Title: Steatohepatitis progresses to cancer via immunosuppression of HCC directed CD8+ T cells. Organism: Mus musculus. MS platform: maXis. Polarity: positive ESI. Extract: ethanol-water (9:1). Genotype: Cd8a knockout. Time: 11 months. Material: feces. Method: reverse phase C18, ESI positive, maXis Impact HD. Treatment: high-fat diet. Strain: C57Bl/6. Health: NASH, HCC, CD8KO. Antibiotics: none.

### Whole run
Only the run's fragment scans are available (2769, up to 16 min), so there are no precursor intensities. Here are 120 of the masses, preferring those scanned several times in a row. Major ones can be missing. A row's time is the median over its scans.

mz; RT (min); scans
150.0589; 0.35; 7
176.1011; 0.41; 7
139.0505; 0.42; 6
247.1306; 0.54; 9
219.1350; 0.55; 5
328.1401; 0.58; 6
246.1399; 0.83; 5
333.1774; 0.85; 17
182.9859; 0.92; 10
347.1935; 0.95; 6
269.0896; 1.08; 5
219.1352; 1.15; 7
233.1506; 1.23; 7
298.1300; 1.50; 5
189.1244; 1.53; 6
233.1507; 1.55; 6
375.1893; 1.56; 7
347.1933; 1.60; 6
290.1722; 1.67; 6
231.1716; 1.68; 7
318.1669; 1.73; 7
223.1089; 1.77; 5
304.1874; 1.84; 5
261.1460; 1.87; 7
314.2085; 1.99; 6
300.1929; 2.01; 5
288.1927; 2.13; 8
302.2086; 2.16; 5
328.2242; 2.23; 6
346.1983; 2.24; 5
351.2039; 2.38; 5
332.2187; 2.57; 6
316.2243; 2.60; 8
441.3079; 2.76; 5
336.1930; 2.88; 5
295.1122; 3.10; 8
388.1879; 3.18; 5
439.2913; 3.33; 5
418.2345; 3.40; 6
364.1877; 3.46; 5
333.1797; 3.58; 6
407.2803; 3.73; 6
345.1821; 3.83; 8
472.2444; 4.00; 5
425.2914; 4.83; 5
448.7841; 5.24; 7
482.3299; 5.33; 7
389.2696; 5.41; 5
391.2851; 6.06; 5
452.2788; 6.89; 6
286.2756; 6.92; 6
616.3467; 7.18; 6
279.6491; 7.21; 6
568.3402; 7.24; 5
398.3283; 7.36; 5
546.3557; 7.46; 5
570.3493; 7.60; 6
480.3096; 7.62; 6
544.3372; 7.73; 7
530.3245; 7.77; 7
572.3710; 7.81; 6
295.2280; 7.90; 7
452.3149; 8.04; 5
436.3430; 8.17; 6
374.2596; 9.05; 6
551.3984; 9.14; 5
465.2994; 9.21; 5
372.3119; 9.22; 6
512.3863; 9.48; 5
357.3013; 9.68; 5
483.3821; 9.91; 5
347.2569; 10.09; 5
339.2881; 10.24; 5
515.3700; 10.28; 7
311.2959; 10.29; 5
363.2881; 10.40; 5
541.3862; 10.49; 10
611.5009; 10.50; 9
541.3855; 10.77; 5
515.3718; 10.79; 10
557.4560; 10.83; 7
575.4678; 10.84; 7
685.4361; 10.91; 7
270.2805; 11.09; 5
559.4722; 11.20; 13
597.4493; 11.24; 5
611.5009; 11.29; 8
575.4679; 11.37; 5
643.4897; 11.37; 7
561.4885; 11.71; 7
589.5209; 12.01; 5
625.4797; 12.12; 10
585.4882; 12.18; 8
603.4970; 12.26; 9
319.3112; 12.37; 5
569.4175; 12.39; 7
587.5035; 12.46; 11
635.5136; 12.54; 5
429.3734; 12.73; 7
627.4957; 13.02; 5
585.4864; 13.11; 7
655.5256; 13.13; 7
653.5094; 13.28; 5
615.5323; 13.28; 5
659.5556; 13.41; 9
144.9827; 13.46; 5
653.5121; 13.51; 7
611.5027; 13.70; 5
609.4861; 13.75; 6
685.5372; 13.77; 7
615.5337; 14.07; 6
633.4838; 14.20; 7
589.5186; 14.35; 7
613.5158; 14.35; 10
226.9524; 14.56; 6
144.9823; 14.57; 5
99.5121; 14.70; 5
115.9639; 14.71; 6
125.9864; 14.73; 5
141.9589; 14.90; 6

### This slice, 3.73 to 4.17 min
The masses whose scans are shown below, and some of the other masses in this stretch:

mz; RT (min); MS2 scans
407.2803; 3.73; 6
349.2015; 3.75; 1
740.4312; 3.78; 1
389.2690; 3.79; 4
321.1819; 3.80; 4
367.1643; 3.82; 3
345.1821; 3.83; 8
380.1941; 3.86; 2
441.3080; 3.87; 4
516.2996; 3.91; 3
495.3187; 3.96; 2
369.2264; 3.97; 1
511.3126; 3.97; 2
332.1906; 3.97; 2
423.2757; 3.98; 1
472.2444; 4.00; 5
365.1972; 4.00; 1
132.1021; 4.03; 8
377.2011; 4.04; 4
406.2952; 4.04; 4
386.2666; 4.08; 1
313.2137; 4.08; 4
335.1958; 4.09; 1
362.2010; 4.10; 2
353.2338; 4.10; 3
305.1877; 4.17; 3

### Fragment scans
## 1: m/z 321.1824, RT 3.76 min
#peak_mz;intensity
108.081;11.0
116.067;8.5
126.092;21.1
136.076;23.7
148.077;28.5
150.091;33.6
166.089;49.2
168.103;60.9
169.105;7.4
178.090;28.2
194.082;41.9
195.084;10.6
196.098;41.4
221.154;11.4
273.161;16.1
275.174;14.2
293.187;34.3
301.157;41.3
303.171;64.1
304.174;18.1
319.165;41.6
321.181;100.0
Ion C17H25N2O4+, likely [M+H]+ of C17H24N2O4; structure open.

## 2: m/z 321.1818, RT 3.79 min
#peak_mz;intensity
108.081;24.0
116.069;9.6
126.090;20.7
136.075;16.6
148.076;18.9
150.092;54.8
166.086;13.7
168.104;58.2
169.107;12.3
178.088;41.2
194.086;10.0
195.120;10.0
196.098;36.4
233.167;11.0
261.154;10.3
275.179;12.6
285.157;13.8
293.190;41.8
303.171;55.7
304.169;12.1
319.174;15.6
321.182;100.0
Ion C17H25N2O4+, likely [M+H]+ of C17H24N2O4; structure open.

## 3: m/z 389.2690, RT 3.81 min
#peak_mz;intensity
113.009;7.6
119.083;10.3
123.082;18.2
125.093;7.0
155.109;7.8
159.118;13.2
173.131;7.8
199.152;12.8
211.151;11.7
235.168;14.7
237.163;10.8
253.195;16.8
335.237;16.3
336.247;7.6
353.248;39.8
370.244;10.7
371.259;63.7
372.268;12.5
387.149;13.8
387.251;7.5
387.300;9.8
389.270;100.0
The ion is C24H37O4+.
Ranked candidates for C24H36O4 [M+H]+: 3,12-Diketocholanic acid, CC(CCC(=O)O)C1CCC2C3CCC4CC(=O)CCC4(C)C3CC(=O)C12C: 0.25; 3,6-Diketocholanic acid, CC(CCC(=O)O)C1CCC2C3CC(=O)C4CC(=O)CCC4(C)C3CCC12C: 0.04; other: 0.71

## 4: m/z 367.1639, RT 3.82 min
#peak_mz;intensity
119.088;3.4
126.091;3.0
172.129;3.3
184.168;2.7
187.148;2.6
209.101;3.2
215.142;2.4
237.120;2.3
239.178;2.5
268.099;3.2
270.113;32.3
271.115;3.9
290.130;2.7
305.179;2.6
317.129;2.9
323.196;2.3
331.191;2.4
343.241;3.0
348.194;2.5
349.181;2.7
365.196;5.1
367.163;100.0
Ion C19H24N2NaO4+, likely [M+Na]+ of C19H24N2O4; structure open. A better scan would help confirm this.

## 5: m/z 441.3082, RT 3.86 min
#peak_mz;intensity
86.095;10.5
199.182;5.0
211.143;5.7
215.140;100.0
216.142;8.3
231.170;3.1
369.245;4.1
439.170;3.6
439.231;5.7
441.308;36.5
Ion C22H41N4O5+, likely [M+H]+ of C22H40N4O5; structure open.
Ranked candidates for C22H40N4O5 [M+H]+: CC(C)CC(N)C(=O)NC(CC(C)C)C(=O)N1CCCC1C(=O)NC(C(=O)O)C(C)C (in silico): 0.05; CCC(C)C(NC(=O)C(N)CC(C)C)C(=O)N1CCCC1C(=O)NC(C(=O)O)C(C)C (in silico): 0.03; CCC(C)C(N)C(=O)NC(CC(C)C)C(=O)N1CCCC1C(=O)NC(C(=O)O)C(C)C (in silico): 0.03; other: 0.89

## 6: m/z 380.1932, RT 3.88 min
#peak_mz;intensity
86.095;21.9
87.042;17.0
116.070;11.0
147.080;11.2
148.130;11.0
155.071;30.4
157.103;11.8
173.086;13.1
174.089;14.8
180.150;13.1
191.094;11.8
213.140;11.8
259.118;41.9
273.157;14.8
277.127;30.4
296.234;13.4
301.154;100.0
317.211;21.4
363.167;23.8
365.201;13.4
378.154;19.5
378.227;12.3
Mass differences fit NH3 to 363.167. Low-mass fragments fit 116.070 C5H10NO2+, 86.095 C5H12N+. Possible markers: 86.095 (leucine or isoleucine immonium). Formula: undetermined. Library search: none.

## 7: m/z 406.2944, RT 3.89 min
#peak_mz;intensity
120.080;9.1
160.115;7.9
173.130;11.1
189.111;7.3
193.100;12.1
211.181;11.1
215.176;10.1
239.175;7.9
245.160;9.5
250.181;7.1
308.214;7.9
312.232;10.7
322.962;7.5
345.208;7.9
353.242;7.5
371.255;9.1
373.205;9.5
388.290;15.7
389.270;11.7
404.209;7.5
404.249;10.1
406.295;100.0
Mass differences fit NH3 to 389.270, H2O + NH3 to 371.255. The ion is C24H40NO4+. A better scan would help confirm this.

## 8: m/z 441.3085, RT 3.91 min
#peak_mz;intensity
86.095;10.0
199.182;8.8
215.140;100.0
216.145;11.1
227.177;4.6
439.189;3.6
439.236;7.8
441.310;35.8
Ion C22H41N4O5+, likely [M+H]+ of C22H40N4O5; structure open. Class: Polypeptides.
Ranked candidates for C22H40N4O5 [M+H]+: CC(C)CC(N)C(=O)NC(CC(C)C)C(=O)N1CCCC1C(=O)NC(C(=O)O)C(C)C (in silico): 0.05; CCC(C)C(NC(=O)C(N)CC(C)C)C(=O)N1CCCC1C(=O)NC(C(=O)O)C(C)C (in silico): 0.03; CCC(C)C(N)C(=O)NC(CC(C)C)C(=O)N1CCCC1C(=O)NC(C(=O)O)C(C)C (in silico): 0.03; other: 0.89

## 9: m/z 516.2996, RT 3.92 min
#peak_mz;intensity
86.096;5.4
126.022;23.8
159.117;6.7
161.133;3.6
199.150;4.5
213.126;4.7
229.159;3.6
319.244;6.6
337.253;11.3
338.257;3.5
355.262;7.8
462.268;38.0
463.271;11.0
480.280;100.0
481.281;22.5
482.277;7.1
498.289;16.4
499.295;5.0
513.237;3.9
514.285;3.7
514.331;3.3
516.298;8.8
Formula C26H45NO7S, ion [M+H]+. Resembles taurohyocholic acid (CC(CCC(=O)NCCS(=O)(=O)O)C1CCC2C3C(O)C(O)C4CC(O)CCC4(C)C3CCC12C) but not peak for peak; possibly an isomer.

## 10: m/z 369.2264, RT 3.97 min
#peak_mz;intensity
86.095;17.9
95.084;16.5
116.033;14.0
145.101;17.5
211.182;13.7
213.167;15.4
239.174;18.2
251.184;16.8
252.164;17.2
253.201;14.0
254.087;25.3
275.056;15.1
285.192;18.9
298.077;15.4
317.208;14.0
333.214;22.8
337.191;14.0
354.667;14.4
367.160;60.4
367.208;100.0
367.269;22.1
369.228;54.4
Low-mass fragments fit 116.033 C4H6NO3+, 86.095 C5H12N+. Possible markers: 86.095 (leucine or isoleucine immonium). Formula: undetermined. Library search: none.

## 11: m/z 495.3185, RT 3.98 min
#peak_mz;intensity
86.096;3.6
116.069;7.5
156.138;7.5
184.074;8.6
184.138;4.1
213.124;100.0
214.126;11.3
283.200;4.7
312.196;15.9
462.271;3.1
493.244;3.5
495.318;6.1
Tentative composition C25H43N4O6+.

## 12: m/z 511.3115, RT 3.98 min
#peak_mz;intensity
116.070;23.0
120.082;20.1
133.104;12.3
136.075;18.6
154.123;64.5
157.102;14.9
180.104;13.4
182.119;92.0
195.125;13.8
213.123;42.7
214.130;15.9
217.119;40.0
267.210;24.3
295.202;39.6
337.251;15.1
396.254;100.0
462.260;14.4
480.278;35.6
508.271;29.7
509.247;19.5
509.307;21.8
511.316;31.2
Ion C25H43N4O7+, likely [M+H]+ of C25H42N4O7; structure open. A better scan would help confirm this.

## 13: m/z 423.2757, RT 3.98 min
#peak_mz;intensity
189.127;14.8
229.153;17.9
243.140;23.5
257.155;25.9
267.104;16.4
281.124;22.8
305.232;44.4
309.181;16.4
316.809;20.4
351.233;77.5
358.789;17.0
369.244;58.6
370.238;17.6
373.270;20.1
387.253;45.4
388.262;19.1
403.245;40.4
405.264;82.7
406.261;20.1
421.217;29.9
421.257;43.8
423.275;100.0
Mass differences fit H2O to 405.264, 2 H2O to 387.253, 3 H2O to 369.244. The ion is C24H39O6+.

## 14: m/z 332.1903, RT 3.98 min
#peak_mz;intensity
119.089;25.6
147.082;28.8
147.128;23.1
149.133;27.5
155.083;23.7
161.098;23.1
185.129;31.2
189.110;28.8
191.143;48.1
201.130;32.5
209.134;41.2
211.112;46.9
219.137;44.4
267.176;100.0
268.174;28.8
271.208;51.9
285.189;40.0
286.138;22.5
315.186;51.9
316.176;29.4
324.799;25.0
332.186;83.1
Mass differences fit CH2O2 + H2O to 268.174. Tentative composition C16H30NO4S+. A better scan would help confirm this.

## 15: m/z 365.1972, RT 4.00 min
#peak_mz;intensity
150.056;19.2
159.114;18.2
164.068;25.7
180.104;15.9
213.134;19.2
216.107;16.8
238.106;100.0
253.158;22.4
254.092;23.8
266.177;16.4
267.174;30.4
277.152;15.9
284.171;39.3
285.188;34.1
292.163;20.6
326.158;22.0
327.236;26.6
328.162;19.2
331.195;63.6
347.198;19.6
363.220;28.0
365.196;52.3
Tentative composition C20H29O6+. A better scan would help confirm this. Much of the strong signal is not assigned to this ion.

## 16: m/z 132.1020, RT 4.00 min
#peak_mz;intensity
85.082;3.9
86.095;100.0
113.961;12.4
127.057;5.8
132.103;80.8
Ion C6H14NO2+, likely [M+H]+ of C6H13NO2; structure open.

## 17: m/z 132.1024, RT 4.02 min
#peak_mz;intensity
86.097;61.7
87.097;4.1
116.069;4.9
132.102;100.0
Ion C6H14NO2+, likely [M+H]+ of C6H13NO2; structure open.
Ranked candidates for C6H13NO2 [M+H]+: 2-(propylamino)propanoic acid, CCCNC(C)C(=O)O: 0.07; Leucine, CC(C)CC(N)C(=O)O: 0.07; other: 0.86

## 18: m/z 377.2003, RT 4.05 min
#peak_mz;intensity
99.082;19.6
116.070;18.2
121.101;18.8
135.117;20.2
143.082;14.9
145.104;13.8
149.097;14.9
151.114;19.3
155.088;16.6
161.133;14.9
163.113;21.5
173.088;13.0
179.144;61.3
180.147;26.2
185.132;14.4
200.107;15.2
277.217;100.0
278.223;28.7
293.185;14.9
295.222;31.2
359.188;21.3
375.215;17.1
Mass differences fit H2O to 359.188. Low-mass fragments fit 161.133 C12H17+, 151.114 C10H15O+, 135.117 C10H15+, 116.070 C5H10NO2+, 99.082 C6H11O+. Formula: undetermined. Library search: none.

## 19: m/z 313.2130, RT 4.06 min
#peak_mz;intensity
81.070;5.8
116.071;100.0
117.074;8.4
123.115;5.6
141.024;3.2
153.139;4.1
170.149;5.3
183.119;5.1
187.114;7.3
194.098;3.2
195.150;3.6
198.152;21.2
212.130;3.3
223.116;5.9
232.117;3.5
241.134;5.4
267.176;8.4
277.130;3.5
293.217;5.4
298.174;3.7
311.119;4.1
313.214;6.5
Tentative composition C16H29N2O4+.

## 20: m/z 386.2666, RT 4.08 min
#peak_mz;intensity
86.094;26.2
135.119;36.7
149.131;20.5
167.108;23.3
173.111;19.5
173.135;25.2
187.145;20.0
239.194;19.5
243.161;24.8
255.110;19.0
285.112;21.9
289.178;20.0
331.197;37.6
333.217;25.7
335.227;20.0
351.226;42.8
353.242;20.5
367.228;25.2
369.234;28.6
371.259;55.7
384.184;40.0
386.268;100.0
Tentative composition C24H36NO3+. A better scan would help confirm this.

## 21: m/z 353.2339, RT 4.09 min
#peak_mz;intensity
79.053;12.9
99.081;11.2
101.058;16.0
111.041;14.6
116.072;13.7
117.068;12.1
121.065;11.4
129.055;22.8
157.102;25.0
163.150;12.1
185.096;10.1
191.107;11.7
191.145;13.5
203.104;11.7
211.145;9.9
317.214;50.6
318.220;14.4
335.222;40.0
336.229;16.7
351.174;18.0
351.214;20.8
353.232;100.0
The ion is C20H33O5+.
Ranked candidates: Prostaglandin H2, CCCCCC(O)C=CC1C2CC(OO2)C1CC=CCCCC(=O)O as [M+H]+: 0.07; CC1CCC2C(C)(CO)C(O)CCC2(C)C12CCC(CO)(CC(=O)O)O2 as [M+H-H2O]+: 0.06; other: 0.87

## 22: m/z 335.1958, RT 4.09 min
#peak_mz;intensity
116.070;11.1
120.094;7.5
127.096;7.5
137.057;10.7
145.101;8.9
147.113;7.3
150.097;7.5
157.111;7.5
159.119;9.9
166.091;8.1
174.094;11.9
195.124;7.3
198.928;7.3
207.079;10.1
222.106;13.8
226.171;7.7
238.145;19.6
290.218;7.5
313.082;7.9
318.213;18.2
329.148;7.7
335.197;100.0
Tentative composition C16H28N2NaO4+. A better scan would help confirm this.

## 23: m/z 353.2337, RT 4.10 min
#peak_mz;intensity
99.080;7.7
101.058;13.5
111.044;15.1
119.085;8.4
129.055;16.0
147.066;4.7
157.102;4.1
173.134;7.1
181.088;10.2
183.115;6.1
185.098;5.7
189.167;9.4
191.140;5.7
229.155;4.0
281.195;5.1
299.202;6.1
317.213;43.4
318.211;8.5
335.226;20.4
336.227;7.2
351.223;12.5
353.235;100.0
Mass differences fit 2 H2O to 317.213, 3 H2O to 299.202. Ion C20H33O5+, likely [M+H]+ of C20H32O5; structure open.
Ranked candidates: PGI2, CCCCCC(O)C=CC1C(O)CC2OC(=CCCCC(=O)O)CC21 as [M+H]+: 0.17; 6-keto-PGF1a, CCCCCC(O)C=CC1C(O)CC(O)C1CC(=O)CCCCC(=O)O as [M+H-H2O]+: 0.10; other: 0.73

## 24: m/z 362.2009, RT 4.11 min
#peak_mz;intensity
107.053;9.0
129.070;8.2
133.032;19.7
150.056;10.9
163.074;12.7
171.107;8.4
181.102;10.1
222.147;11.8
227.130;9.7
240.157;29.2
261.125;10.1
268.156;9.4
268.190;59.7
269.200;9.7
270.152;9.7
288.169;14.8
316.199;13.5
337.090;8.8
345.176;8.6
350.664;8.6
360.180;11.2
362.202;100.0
Mass differences fit NH3 to 345.176. Formula: undetermined. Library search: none.

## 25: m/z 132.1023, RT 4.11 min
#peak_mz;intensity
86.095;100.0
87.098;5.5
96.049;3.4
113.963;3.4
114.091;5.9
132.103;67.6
Ion C6H14NO2+, likely [M+H]+ of C6H13NO2; structure open. Class: Carboxylic acids and derivatives.
Ranked candidates for C6H13NO2 [M+H]+: Isoleucine, CCC(C)C(N)C(=O)O: 0.30; other: 0.70

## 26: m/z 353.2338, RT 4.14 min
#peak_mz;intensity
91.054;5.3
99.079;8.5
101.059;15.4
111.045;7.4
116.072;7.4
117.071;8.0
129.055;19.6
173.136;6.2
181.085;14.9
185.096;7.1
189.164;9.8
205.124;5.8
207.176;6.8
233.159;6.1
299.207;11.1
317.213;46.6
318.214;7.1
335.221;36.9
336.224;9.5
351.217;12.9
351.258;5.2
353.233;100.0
The ion is C20H33O5+.

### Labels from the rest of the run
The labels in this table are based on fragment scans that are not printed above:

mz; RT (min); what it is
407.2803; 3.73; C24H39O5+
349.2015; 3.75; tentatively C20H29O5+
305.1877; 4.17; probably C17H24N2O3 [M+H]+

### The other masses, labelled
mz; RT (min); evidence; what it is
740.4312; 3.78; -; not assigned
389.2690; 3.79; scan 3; C24H37O4+
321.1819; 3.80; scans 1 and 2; probably C17H24N2O4 [M+H]+
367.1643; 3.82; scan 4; probably C19H24N2O4 [M+Na]+
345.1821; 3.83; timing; probably [M+H]+ of the molecule that gives 367.1643 (C19H24N2O4)
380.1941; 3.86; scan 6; not assigned
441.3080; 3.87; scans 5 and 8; probably C22H40N4O5 [M+H]+
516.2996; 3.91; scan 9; tentatively taurohyocholic acid or an isomer, C26H45NO7S [M+H]+
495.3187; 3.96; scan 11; tentatively C25H43N4O6+
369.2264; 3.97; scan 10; not assigned
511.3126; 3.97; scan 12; probably C25H42N4O7 [M+H]+
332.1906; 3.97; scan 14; tentatively C16H30NO4S+
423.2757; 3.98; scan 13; probably C24H39O6+
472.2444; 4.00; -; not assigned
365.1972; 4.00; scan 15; tentatively C20H29O6+ (the spectrum may be mixed)
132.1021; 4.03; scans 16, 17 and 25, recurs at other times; probably C6H13NO2 [M+H]+ (perhaps background, or a peak's tail)
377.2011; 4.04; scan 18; not assigned
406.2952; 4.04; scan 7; probably C24H40NO4+
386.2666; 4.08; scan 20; tentatively C24H36NO3+
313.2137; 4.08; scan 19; tentatively C16H29N2O4+
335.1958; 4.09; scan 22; tentatively C16H28N2NaO4+
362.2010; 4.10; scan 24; not assigned
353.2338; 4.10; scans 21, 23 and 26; probably C20H32O5 [M+H]+

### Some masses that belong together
- At 3.82 min, 2 masses probably come from one molecule, C19H24N2O4: 367.1643 [M+Na]+ and 345.1821 [M+H]+.